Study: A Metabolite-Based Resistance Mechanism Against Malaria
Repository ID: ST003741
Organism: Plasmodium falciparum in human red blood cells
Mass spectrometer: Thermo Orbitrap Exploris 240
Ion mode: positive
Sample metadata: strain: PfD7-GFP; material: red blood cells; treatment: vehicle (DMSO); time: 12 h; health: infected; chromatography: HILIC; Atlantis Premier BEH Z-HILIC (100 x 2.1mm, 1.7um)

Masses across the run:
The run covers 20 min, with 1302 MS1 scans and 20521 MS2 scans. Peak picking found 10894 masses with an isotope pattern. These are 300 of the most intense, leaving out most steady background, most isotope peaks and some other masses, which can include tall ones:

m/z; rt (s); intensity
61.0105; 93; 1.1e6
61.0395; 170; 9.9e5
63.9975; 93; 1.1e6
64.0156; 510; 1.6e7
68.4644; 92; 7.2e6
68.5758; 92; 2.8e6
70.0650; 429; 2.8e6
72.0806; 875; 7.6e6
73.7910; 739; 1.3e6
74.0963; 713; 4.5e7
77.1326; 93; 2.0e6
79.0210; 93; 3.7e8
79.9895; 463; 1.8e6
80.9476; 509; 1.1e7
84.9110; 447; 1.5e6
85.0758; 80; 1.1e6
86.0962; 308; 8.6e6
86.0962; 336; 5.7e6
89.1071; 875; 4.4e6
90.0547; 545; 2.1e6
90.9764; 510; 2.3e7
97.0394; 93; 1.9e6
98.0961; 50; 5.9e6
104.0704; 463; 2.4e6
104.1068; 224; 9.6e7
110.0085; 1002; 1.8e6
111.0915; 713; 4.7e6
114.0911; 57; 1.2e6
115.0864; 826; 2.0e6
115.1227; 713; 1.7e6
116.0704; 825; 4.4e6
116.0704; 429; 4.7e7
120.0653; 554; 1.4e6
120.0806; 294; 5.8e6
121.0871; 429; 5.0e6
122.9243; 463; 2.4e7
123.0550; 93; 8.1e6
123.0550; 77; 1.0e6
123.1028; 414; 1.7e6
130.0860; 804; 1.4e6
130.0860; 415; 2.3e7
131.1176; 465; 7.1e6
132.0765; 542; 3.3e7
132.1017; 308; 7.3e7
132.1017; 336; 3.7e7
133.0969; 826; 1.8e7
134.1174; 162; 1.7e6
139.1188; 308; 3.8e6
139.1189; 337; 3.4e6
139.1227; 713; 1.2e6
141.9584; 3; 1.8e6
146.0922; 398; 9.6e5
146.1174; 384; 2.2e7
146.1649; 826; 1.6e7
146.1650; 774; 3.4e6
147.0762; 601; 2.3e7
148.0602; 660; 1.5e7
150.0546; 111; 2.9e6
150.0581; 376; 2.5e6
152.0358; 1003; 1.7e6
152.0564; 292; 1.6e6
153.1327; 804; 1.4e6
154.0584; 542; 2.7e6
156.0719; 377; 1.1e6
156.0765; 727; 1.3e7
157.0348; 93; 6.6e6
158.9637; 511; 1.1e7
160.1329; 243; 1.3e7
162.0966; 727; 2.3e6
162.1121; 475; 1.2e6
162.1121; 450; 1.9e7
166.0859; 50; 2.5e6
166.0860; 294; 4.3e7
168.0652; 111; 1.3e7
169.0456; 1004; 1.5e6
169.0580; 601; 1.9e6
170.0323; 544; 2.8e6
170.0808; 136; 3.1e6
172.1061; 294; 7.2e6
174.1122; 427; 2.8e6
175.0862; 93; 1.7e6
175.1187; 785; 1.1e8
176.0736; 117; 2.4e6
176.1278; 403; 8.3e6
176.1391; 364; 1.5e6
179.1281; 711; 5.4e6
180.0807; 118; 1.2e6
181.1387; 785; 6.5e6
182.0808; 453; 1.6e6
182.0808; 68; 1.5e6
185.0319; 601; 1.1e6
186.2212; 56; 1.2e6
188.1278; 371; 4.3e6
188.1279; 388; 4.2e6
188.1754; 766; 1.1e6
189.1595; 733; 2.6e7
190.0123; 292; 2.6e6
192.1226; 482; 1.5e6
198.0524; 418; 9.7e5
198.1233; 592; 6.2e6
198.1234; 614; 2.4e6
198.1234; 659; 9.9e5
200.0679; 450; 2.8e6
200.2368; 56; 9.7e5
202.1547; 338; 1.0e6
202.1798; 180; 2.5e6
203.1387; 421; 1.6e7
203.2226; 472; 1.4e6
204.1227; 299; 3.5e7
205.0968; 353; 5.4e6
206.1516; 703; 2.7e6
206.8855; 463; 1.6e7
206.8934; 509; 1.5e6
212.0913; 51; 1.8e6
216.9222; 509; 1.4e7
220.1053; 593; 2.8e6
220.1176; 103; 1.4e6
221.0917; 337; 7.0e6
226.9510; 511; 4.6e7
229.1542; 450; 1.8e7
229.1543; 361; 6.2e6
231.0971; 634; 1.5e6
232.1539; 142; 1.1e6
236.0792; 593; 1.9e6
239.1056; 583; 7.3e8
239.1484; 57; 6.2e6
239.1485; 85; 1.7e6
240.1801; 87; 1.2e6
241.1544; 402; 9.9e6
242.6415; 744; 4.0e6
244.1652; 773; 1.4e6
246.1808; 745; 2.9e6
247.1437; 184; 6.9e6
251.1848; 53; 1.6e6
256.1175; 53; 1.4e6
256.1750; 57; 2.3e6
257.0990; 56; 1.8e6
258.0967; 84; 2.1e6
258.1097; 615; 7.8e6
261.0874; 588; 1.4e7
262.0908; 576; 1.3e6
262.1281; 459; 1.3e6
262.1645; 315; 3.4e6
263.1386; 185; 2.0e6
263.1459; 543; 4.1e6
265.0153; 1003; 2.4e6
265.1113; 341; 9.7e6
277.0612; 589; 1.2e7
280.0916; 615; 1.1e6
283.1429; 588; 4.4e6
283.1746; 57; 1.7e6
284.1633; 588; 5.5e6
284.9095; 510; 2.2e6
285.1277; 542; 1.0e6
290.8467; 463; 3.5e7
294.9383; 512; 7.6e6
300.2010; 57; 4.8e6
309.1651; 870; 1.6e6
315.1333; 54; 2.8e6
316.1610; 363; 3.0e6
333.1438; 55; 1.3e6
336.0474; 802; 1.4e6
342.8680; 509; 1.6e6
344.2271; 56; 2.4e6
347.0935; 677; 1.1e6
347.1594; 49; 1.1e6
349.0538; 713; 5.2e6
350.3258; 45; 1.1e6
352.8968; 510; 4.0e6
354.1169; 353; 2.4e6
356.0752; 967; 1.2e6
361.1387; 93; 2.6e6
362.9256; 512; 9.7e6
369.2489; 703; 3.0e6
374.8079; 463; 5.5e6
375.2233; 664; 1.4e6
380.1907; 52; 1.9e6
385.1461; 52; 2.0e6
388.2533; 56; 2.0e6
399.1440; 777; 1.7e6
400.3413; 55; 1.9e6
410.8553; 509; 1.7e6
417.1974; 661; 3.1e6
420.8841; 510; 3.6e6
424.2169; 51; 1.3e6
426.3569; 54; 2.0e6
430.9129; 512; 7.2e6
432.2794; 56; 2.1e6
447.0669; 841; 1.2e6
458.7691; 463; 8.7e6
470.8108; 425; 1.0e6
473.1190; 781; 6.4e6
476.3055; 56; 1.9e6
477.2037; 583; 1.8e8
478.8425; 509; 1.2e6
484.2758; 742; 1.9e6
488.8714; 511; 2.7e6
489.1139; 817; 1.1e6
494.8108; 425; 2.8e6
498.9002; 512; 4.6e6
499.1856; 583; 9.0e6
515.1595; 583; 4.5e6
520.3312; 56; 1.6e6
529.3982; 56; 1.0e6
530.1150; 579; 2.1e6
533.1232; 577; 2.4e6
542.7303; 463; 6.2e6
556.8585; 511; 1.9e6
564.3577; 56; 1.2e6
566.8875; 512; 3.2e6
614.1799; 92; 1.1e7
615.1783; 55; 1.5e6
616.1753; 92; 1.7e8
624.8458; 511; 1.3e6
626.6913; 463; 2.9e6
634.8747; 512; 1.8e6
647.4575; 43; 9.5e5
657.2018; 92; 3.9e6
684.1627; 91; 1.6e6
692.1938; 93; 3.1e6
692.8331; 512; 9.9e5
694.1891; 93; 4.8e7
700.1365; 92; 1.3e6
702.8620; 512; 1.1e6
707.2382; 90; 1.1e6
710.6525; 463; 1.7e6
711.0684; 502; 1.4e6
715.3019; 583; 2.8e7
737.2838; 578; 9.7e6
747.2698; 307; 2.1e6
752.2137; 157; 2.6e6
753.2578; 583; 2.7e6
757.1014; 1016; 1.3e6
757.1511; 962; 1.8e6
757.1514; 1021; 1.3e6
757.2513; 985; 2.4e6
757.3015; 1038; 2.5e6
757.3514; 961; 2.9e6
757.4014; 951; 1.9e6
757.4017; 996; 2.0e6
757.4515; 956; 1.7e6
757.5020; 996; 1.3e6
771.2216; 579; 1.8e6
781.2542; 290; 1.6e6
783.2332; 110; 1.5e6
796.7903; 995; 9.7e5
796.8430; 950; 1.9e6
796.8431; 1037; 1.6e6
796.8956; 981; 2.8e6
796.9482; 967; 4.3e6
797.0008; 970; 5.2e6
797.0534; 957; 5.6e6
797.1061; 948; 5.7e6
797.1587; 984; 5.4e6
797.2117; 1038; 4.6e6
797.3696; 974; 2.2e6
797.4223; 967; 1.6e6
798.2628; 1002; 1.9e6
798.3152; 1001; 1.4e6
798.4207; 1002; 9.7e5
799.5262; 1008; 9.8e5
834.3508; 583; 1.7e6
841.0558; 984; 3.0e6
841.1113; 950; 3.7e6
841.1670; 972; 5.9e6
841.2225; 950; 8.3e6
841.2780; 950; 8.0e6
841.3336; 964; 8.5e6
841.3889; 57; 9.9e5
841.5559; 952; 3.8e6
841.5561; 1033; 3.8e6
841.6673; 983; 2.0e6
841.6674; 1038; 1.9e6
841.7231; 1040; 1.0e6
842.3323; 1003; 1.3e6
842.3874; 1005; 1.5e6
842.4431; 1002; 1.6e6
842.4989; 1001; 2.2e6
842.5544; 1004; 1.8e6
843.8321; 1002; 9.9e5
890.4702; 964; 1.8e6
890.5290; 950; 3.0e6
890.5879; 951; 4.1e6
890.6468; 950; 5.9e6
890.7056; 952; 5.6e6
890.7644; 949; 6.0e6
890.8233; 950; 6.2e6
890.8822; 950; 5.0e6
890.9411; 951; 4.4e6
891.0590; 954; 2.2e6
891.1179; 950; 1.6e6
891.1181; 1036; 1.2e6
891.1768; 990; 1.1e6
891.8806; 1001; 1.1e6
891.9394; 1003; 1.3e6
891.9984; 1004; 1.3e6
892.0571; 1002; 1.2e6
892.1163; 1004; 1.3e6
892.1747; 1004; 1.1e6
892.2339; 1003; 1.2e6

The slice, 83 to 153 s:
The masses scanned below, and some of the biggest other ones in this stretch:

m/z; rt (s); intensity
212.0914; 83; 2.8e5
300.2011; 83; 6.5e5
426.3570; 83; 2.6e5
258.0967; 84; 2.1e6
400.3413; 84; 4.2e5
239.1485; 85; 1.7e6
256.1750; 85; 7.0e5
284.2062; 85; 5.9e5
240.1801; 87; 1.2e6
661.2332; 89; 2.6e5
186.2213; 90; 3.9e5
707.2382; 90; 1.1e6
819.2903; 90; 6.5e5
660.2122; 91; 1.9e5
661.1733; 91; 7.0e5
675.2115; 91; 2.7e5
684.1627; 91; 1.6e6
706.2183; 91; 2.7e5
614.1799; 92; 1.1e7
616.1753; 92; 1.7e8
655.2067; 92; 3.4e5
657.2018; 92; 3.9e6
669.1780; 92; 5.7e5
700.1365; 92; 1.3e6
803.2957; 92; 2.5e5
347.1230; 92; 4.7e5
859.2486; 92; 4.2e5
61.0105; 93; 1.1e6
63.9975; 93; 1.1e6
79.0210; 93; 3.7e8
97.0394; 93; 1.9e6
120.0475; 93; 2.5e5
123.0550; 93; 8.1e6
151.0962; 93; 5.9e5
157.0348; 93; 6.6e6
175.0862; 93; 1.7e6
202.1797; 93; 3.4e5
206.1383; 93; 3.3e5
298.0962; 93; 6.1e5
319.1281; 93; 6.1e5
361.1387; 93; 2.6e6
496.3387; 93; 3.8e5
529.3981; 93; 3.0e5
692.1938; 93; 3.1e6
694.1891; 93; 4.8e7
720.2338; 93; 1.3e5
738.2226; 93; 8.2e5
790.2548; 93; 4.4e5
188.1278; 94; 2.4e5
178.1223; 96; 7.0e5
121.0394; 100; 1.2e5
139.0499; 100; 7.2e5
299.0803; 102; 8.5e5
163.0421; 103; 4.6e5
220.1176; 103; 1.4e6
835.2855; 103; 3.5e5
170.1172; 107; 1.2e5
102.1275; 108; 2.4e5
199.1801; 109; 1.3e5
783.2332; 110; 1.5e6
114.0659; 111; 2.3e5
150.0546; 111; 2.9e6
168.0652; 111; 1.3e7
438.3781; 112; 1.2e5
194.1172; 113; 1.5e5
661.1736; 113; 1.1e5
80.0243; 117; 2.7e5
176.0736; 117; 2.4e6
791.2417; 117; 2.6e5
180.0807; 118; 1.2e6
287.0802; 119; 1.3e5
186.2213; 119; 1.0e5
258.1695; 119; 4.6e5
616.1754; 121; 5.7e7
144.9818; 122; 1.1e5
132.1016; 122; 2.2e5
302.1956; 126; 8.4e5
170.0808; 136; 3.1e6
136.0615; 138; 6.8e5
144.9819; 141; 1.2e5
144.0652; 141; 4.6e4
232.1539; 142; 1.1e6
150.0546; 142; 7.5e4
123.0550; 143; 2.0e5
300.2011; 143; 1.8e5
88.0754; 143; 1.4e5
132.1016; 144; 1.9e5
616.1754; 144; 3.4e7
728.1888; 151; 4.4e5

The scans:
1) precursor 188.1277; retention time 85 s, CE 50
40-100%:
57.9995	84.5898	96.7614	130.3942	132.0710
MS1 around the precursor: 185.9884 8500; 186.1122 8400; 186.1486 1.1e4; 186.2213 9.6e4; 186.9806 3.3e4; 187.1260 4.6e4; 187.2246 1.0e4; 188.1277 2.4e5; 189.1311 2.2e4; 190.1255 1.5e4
Best ion formula, uncertain: C9H18NO3+. A better scan would help confirm this. Some main peaks are unassigned, so the spectrum may be mixed.

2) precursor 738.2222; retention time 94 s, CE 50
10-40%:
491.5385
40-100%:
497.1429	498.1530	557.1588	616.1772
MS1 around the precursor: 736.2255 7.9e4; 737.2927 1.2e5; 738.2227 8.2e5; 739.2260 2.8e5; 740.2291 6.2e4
Candidate ion formulas, none certain: C33H40NO18+ 0.78. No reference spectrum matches.

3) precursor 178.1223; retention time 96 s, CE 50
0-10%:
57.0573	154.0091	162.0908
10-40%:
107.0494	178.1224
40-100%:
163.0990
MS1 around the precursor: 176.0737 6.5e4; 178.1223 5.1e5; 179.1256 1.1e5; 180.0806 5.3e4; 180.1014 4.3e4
Ion formula C11H16NO+; adduct and structure open.
Annotated peaks: 178.1224 = C11H16NO+ (precursor) | 163.0990 = C10H13NO+• | 162.0908 = C10H12NO+ loss of CH4 | 107.0494 = C7H7O+ loss of C4H9N

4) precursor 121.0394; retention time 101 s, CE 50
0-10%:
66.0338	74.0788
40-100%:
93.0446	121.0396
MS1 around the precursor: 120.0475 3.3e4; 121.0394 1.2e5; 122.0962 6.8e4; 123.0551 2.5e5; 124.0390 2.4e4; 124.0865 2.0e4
Ion formula C6H5N2O+; adduct and structure open.
Annotated peaks: 121.0396 = C6H5N2O+ (precursor) | 93.0446 = C5H5N2+ loss of CO | 66.0338 = C4H4N+ loss of C2HNO

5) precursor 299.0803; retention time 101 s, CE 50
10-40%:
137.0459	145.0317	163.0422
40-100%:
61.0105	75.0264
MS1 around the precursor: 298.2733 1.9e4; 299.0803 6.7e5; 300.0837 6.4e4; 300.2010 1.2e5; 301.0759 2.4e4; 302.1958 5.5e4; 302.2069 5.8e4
C11H14N4O4S, seen as [M+H]+. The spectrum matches 5'-Methylthioinosine, CSCC1OC(n2cnc3c(=O)nc[nH]c32)C(O)C1O (MSI level 2). (5-deoxyribonucleosides).
Annotated peaks: 163.0422 = C6H11O3S+ from *C1OC(CSC)C(O)C1O | 145.0317 = C6H9O2S+ | 137.0459 = C5H5N4O+ from *n1cnc2c(=O)nc[nH]c21 | 75.0264 = C3H7S+ | 61.0105 = C2H5S+

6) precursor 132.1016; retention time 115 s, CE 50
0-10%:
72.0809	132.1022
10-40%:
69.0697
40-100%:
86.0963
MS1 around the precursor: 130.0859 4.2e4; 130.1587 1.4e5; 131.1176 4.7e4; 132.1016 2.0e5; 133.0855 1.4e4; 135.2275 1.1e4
Tentatively Leucine, CC(C)CC(N)C(=O)O or a related isomer (C6H13NO2, [M+H]+).
Annotated peaks: 132.1022 = C6H14NO2+ (precursor) | 86.0963 = C5H12N+ loss of CH2O2 | 72.0809 = C4H10N+ loss of C2H4O2 | 69.0697 = C5H9+ loss of CH5NO2

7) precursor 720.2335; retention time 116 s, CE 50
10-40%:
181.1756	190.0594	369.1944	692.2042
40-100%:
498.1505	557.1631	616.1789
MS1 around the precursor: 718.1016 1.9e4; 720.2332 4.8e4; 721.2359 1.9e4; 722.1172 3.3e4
Losses from the precursor: C2H4 to 692.2042. Candidate ion formulas, none certain: C38H39N3NaO8S+ 0.22. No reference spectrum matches.

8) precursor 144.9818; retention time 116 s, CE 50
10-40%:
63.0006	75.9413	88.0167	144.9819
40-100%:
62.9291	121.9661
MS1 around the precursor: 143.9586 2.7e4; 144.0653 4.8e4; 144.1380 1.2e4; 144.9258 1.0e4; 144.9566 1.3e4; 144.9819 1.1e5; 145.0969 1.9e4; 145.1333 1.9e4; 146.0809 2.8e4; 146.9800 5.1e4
Likely inorganic or metal-containing ion.

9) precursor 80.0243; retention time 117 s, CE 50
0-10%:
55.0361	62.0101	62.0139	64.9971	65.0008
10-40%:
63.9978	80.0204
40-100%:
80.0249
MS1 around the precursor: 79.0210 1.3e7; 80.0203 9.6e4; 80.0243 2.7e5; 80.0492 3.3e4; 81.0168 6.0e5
Ion formula C2H7OS+; adduct and structure open. What was isolated is the M+1 isotope of that ion.

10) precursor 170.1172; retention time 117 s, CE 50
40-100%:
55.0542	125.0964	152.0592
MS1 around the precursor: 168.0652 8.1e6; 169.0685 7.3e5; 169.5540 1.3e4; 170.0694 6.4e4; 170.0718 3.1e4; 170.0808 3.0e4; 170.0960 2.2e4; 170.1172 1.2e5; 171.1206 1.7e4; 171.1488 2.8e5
Ion formula C9H16NO2+; adduct and structure open. A better scan would help confirm this. The spectrum may be mixed.
Annotated peaks: 125.0964 = C8H13O+ loss of CH3NO | 55.0542 = C4H7+

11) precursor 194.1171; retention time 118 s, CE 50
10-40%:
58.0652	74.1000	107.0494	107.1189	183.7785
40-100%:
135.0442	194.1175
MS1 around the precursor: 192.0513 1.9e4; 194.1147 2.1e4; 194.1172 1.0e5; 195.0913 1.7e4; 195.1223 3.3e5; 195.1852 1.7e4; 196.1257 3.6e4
Losses from the precursor: C3H9N to 135.0442. Low-mass fragments fit 107.0494 C7H7O+, 58.0652 C3H8N+. Formula: undetermined. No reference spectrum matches.

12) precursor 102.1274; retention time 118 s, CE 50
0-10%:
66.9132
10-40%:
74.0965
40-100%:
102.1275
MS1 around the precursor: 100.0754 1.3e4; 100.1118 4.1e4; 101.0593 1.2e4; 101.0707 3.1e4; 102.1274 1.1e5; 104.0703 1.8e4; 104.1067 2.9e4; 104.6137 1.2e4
C6H16N+; most likely C6H15N as [M+H]+. No structure assigned. Likely class: Organonitrogen compounds. A better scan would help confirm this.
Annotated peaks: 102.1275 = C6H16N+ (precursor) | 74.0965 = C4H12N+ loss of C2H4
Chance of each structure for C6H15N [M+H]+: 38% Triethylamine, CCN(CC)CC | 14% hexylamine, CCCCCCN | 48% none of these

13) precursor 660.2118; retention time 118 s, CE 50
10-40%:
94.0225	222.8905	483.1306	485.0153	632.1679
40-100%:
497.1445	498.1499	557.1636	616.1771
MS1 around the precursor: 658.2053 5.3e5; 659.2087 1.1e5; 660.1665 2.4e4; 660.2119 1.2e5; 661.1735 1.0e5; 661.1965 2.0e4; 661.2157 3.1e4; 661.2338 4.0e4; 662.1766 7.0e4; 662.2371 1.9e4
Candidate ion formulas, none certain: C36H33F3N3O4S+ 0.43. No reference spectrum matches.

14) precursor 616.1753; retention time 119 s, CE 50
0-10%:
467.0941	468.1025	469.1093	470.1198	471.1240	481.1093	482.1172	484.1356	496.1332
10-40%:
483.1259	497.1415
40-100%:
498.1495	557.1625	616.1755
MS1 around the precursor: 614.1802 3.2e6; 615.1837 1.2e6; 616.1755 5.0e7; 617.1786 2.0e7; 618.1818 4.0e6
Candidate ion formulas, none certain: C24H36NNaO14P+ 0.29. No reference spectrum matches.

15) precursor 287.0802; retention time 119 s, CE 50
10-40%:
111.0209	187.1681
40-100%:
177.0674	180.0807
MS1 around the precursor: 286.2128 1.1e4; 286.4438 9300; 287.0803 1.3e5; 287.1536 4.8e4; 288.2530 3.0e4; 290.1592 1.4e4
[M+H]+ of C9H20O6P2; best candidate, uncertain: CCC1(COP(C)(=O)OC)COP(C)(=O)OC1.
Annotated peaks: 177.0674 = C7H14O3P+ | 111.0209 = C2H8O3P+
Chance of each structure for C9H20O6P2 [M+H]+: 53% CCC1(COP(C)(=O)OC)COP(C)(=O)OC1 | 47% none of these

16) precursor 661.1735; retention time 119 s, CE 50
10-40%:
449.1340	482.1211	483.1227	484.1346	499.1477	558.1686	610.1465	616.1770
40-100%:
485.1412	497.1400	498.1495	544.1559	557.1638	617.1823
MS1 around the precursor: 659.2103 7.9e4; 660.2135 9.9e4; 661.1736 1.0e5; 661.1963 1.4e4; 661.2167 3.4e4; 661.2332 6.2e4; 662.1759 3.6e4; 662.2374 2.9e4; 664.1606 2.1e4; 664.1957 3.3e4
Best ion formula, uncertain: C29H34NaO16+. A better scan would help confirm this. The spectrum may be mixed.
Annotated peaks: 617.1823 = C28H34NaO14+ loss of CO2 | 616.1770 = C28H33NaO14+• | 498.1495 = C24H27NaO10+• | 497.1400 = C24H26NaO10+ | 485.1412 = C23H26NaO10+

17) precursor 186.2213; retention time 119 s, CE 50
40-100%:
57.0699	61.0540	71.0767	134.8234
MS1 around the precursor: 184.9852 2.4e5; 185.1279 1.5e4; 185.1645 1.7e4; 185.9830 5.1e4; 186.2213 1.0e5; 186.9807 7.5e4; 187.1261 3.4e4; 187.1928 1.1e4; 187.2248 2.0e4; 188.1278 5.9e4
Ion formula C12H28N+; adduct and structure open. Some main peaks are unassigned, so the spectrum may be mixed.

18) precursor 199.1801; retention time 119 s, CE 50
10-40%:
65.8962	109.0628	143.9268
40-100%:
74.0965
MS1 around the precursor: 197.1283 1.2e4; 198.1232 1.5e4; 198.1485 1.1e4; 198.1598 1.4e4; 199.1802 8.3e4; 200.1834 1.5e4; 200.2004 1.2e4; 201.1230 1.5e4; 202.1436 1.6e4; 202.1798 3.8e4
Best ion formula, uncertain: C11H23N2O+.
Annotated peaks: 74.0965 = C4H12N+

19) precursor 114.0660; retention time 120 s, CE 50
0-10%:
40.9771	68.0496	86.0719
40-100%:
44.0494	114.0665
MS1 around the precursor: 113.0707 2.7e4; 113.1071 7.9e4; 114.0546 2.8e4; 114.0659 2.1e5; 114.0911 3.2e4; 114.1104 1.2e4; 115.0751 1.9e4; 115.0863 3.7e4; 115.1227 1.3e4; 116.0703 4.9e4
Likely Creatinine, CN1CC(=O)NC1=N (C4H7N3O, [M+H]+).
Annotated peaks: 114.0665 = C4H8N3O+ (precursor) | 86.0719 = C3H8N3+ loss of CO | 44.0494 = C2H6N+ loss of C2H2N2O
Chance of each structure for C4H7N3O [M+H]+: 85% Creatinine, CN1CC(=O)NC1=N | 15% none of these

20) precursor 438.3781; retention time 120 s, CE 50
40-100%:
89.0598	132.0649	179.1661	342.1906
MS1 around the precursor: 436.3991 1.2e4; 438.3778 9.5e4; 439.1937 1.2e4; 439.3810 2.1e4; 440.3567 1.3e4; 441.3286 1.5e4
Best ion formula, uncertain: C23H52NO6+. A better scan would help confirm this.

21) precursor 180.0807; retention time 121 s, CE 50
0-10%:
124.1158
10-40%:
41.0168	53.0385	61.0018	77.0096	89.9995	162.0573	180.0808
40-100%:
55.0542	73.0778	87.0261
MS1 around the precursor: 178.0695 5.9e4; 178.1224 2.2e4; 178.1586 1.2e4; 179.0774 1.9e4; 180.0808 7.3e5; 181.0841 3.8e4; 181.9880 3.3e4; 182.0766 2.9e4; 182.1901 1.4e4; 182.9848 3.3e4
Low-mass fragments fit 55.0542 C4H7+. Formula: undetermined. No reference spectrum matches.

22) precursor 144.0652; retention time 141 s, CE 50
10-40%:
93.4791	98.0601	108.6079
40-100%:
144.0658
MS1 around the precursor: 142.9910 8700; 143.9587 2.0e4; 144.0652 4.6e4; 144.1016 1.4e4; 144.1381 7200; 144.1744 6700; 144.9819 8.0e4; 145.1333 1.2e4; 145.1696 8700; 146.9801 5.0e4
Ion formula C6H10NO3+; adduct and structure open. A better scan would help confirm this. The spectrum may be mixed.

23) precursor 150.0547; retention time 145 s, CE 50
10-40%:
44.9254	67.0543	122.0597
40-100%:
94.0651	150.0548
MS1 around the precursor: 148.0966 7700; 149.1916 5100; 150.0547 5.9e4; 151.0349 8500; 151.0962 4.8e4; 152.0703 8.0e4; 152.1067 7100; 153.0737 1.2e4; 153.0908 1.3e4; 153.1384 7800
Ion formula C8H8NO2+; adduct and structure open.
Annotated peaks: 150.0548 = C8H8NO2+ (precursor) | 122.0597 = C7H8NO+ loss of CO | 94.0651 = C6H8N+ loss of C2O2 | 67.0543 = C5H7+ loss of C3HNO2
Chance of each structure: 27% Pyridoxal, Cc1ncc(CO)c(C=O)c1O as [M+H-H2O]+ | 3% 3-methyl-2H-furo[3,2-c]pyridin-4-one, CC1=C2C(=O)N=CC=C2OC1 as [M+H]+ | 70% none of these

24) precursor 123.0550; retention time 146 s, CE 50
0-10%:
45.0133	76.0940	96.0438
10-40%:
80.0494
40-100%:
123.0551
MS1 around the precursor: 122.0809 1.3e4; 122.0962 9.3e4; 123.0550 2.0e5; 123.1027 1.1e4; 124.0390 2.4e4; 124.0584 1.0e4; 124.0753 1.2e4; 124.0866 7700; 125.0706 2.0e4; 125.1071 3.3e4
Tentatively Isonicotinamide, NC(=O)c1ccncc1 or a related isomer (C6H6N2O, [M+H]+).
Annotated peaks: 123.0551 = C6H7N2O+ (precursor) | 96.0438 = C5H6NO+ loss of HCN | 80.0494 = C5H6N+ loss of HNCO

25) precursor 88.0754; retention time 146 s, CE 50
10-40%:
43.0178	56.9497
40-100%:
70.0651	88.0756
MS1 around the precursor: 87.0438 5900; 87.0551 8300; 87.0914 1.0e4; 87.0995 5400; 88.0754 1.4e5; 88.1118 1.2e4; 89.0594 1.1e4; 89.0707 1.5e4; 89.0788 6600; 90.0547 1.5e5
C4H10NO+; most likely C4H9NO as [M+H]+. No structure assigned.
Annotated peaks: 88.0756 = C4H10NO+ (precursor) | 70.0651 = C4H8N+ loss of H2O | 43.0178 = C2H3O+ loss of C2H7N
Chance of each structure for C4H9NO [M+H]+: 23% 2-(1-Aziridinyl)ethanol, OCCN1CC1 | 77% none of these

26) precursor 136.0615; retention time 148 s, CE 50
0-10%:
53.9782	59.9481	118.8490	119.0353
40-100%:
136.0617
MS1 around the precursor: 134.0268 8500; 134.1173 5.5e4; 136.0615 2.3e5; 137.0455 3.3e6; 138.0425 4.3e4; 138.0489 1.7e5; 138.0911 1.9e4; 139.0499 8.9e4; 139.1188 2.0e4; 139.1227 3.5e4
Ion formula C5H6N5+; adduct and structure open.

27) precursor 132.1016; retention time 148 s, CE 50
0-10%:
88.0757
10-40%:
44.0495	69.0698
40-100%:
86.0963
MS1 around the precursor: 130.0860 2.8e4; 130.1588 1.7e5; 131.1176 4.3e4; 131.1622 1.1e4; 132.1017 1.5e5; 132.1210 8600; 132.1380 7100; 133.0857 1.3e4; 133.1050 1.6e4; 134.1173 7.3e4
[M+H]+ of C6H13NO2; probably Leucine, CC(C)CC(N)C(=O)O or a near isomer. Likely class: Carboxylic acids and derivatives.
Annotated peaks: 88.0757 = C4H10NO+ loss of C2H4O | 86.0963 = C5H12N+ loss of CH2O2 | 69.0698 = C5H9+ loss of CH5NO2 | 44.0495 = C2H6N+ loss of C4H8O2

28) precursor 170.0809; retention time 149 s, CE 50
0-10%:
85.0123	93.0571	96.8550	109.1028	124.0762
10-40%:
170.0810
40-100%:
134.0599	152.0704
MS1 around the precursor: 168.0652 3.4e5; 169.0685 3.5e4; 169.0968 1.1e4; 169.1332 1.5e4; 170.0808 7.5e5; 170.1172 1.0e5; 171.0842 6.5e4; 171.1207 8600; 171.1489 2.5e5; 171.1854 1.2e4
Likely pyridoxine, Cc1ncc(CO)c(CO)c1O (C8H11NO3, [M+H]+). Likely class: Pyridines and derivatives.
Annotated peaks: 170.0810 = C8H12NO3+ (precursor) | 152.0704 = C8H10NO2+ loss of H2O | 134.0599 = C8H8NO+ loss of 2 H2O | 124.0762 = C7H10NO+ loss of CH2O2
Chance of each structure for C8H11NO3 [M+H]+: 90% pyridoxine, Cc1ncc(CO)c(CO)c1O | 10% none of these

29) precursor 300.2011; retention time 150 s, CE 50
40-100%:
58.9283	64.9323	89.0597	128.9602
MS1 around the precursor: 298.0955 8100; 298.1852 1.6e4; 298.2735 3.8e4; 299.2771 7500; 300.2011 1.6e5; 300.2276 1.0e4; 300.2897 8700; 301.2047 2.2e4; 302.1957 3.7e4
Ion formula C12H30NO7+; adduct and structure open. A better scan would help confirm this. Some main peaks are unassigned, so the spectrum may be mixed.

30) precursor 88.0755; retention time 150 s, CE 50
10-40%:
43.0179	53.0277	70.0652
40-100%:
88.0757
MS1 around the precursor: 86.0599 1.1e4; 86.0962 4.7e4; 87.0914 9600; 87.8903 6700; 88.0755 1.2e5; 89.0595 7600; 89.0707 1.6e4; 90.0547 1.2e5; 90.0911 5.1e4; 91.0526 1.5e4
C4H10NO+; most likely C4H9NO as [M+H]+. No structure assigned.
Annotated peaks: 88.0757 = C4H10NO+ (precursor) | 70.0652 = C4H8N+ loss of H2O | 43.0179 = C2H3O+ loss of C2H7N
Chance of each structure for C4H9NO [M+H]+: 32% 2-(1-Aziridinyl)ethanol, OCCN1CC1 | 4% 3-aminobut-3-en-2-ol, C=C(N)C(C)O | 3% (1-methylaziridin-2-yl)methanol, CN1CC1CO | 61% none of these

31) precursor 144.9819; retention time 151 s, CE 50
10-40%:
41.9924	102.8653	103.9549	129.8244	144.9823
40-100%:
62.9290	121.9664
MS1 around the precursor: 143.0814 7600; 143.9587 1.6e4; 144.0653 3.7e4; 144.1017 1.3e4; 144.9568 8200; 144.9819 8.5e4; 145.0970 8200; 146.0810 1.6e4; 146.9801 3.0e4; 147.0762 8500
Likely inorganic or metal-containing ion.

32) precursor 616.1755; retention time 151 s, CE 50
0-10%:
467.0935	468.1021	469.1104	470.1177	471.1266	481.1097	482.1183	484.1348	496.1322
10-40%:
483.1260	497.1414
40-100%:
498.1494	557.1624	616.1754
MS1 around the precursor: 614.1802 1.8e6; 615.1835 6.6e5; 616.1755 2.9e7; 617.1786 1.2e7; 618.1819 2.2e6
Candidate ion formulas, none certain: C24H36NNaO14P+ 0.30. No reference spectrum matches.

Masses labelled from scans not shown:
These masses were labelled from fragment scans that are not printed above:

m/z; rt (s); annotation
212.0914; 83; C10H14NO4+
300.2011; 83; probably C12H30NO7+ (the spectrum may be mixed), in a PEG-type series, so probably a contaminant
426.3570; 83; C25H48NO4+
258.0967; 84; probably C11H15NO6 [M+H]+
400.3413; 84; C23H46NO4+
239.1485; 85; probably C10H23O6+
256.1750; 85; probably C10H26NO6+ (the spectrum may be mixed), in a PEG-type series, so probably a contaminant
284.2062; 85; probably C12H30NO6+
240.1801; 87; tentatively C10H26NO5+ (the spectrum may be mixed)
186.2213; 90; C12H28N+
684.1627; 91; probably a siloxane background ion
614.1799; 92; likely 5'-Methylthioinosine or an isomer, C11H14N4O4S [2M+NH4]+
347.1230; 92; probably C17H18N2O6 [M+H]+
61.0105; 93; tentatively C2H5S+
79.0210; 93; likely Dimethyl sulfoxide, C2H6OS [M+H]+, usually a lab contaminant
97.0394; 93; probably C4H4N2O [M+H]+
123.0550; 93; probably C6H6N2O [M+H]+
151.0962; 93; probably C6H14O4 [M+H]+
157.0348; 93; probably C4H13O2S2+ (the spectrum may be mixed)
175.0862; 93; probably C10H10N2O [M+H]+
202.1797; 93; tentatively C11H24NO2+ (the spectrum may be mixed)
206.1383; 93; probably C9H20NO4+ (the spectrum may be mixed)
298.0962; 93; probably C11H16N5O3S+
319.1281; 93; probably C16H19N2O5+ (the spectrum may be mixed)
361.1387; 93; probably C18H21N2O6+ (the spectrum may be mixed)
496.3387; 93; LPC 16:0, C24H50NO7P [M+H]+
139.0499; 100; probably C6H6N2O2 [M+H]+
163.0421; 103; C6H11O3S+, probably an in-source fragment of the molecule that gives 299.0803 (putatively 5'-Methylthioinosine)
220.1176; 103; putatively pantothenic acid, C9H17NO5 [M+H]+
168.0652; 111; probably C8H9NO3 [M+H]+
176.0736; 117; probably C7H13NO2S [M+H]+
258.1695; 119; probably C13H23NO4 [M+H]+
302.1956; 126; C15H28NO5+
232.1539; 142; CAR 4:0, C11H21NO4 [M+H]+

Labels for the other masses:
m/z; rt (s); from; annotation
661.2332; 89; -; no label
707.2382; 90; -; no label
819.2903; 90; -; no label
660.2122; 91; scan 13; no label
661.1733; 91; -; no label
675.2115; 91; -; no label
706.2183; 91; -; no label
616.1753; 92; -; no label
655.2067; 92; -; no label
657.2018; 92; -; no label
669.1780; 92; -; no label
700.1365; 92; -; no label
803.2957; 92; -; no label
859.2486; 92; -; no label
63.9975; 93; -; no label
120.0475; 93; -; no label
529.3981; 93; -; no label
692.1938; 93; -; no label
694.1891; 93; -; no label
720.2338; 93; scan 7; no label
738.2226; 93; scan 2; no label
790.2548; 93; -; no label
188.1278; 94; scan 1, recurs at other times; tentatively C9H18NO3+ (the spectrum may be mixed) (perhaps background, or a peak's tail)
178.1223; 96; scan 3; C11H16NO+
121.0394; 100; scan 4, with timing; probably [M+H-H2O]+ of the molecule that gives 139.0499 (C6H6N2O2)
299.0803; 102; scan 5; putatively 5'-Methylthioinosine, C11H14N4O4S [M+H]+
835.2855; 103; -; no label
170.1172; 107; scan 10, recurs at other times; probably C9H16NO2+ (the spectrum may be mixed) (perhaps background, or a peak's tail)
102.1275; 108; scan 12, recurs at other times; probably C6H15N [M+H]+ (perhaps background, or a peak's tail)
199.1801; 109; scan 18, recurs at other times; tentatively C11H23N2O+ (perhaps background, or a peak's tail)
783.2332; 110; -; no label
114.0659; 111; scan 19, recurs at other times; likely Creatinine, C4H7N3O [M+H]+ (perhaps background, or a peak's tail)
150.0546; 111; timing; probably [M+H-H2O]+ of the molecule that gives 168.0652 (C8H9NO3)
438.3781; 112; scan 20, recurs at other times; tentatively C23H52NO6+ (perhaps background, or a peak's tail)
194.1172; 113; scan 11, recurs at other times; no label (perhaps background, or a peak's tail)
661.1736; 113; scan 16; tentatively C29H34NaO16+ (the spectrum may be mixed)
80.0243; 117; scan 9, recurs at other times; perhaps an isotope peak of C2H7OS+ (perhaps background, or a peak's tail)
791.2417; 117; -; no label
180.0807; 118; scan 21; no label
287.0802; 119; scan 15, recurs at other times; tentatively CCC1(COP(C)(=O)OC)COP(C)(=O)OC1, C9H20O6P2 [M+H]+, usually a lab contaminant (perhaps background, or a peak's tail)
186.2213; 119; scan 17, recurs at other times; probably C12H28N+ (the spectrum may be mixed) (perhaps background, or a peak's tail)
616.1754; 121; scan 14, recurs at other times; no label (perhaps background, or a peak's tail)
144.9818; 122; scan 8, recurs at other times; probably an inorganic or metal-containing ion (perhaps background, or a peak's tail)
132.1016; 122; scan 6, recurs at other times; tentatively Leucine or an isomer, C6H13NO2 [M+H]+ (perhaps background, or a peak's tail)
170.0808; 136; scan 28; likely pyridoxine, C8H11NO3 [M+H]+
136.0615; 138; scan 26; probably C5H6N5+
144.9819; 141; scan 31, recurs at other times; probably an inorganic or metal-containing ion (perhaps background, or a peak's tail)
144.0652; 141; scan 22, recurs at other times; probably C6H10NO3+ (the spectrum may be mixed) (perhaps background, or a peak's tail)
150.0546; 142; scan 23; C8H8NO2+
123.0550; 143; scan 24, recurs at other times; tentatively Isonicotinamide or an isomer, C6H6N2O [M+H]+ (perhaps background, or a peak's tail)
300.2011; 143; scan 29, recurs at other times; probably C12H30NO7+ (the spectrum may be mixed) (perhaps background, or a peak's tail)
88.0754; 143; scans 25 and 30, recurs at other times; probably C4H9NO [M+H]+ (perhaps background, or a peak's tail)
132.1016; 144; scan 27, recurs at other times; likely Leucine or an isomer, C6H13NO2 [M+H]+ (perhaps background, or a peak's tail)
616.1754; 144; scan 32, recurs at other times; no label (perhaps background, or a peak's tail)
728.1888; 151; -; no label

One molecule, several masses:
- At 100 s, 2 masses probably come from one molecule, C6H6N2O2: 139.0499 [M+H]+ and 121.0394 [M+H-H2O]+.
- At 102 s, 2 masses probably come from one molecule, putatively 5'-Methylthioinosine (C11H14N4O4S): 299.0803 [M+H]+ and 163.0421 fragment.
- At 111 s, 2 masses probably come from one molecule, C8H9NO3: 168.0652 [M+H]+ and 150.0546 [M+H-H2O]+.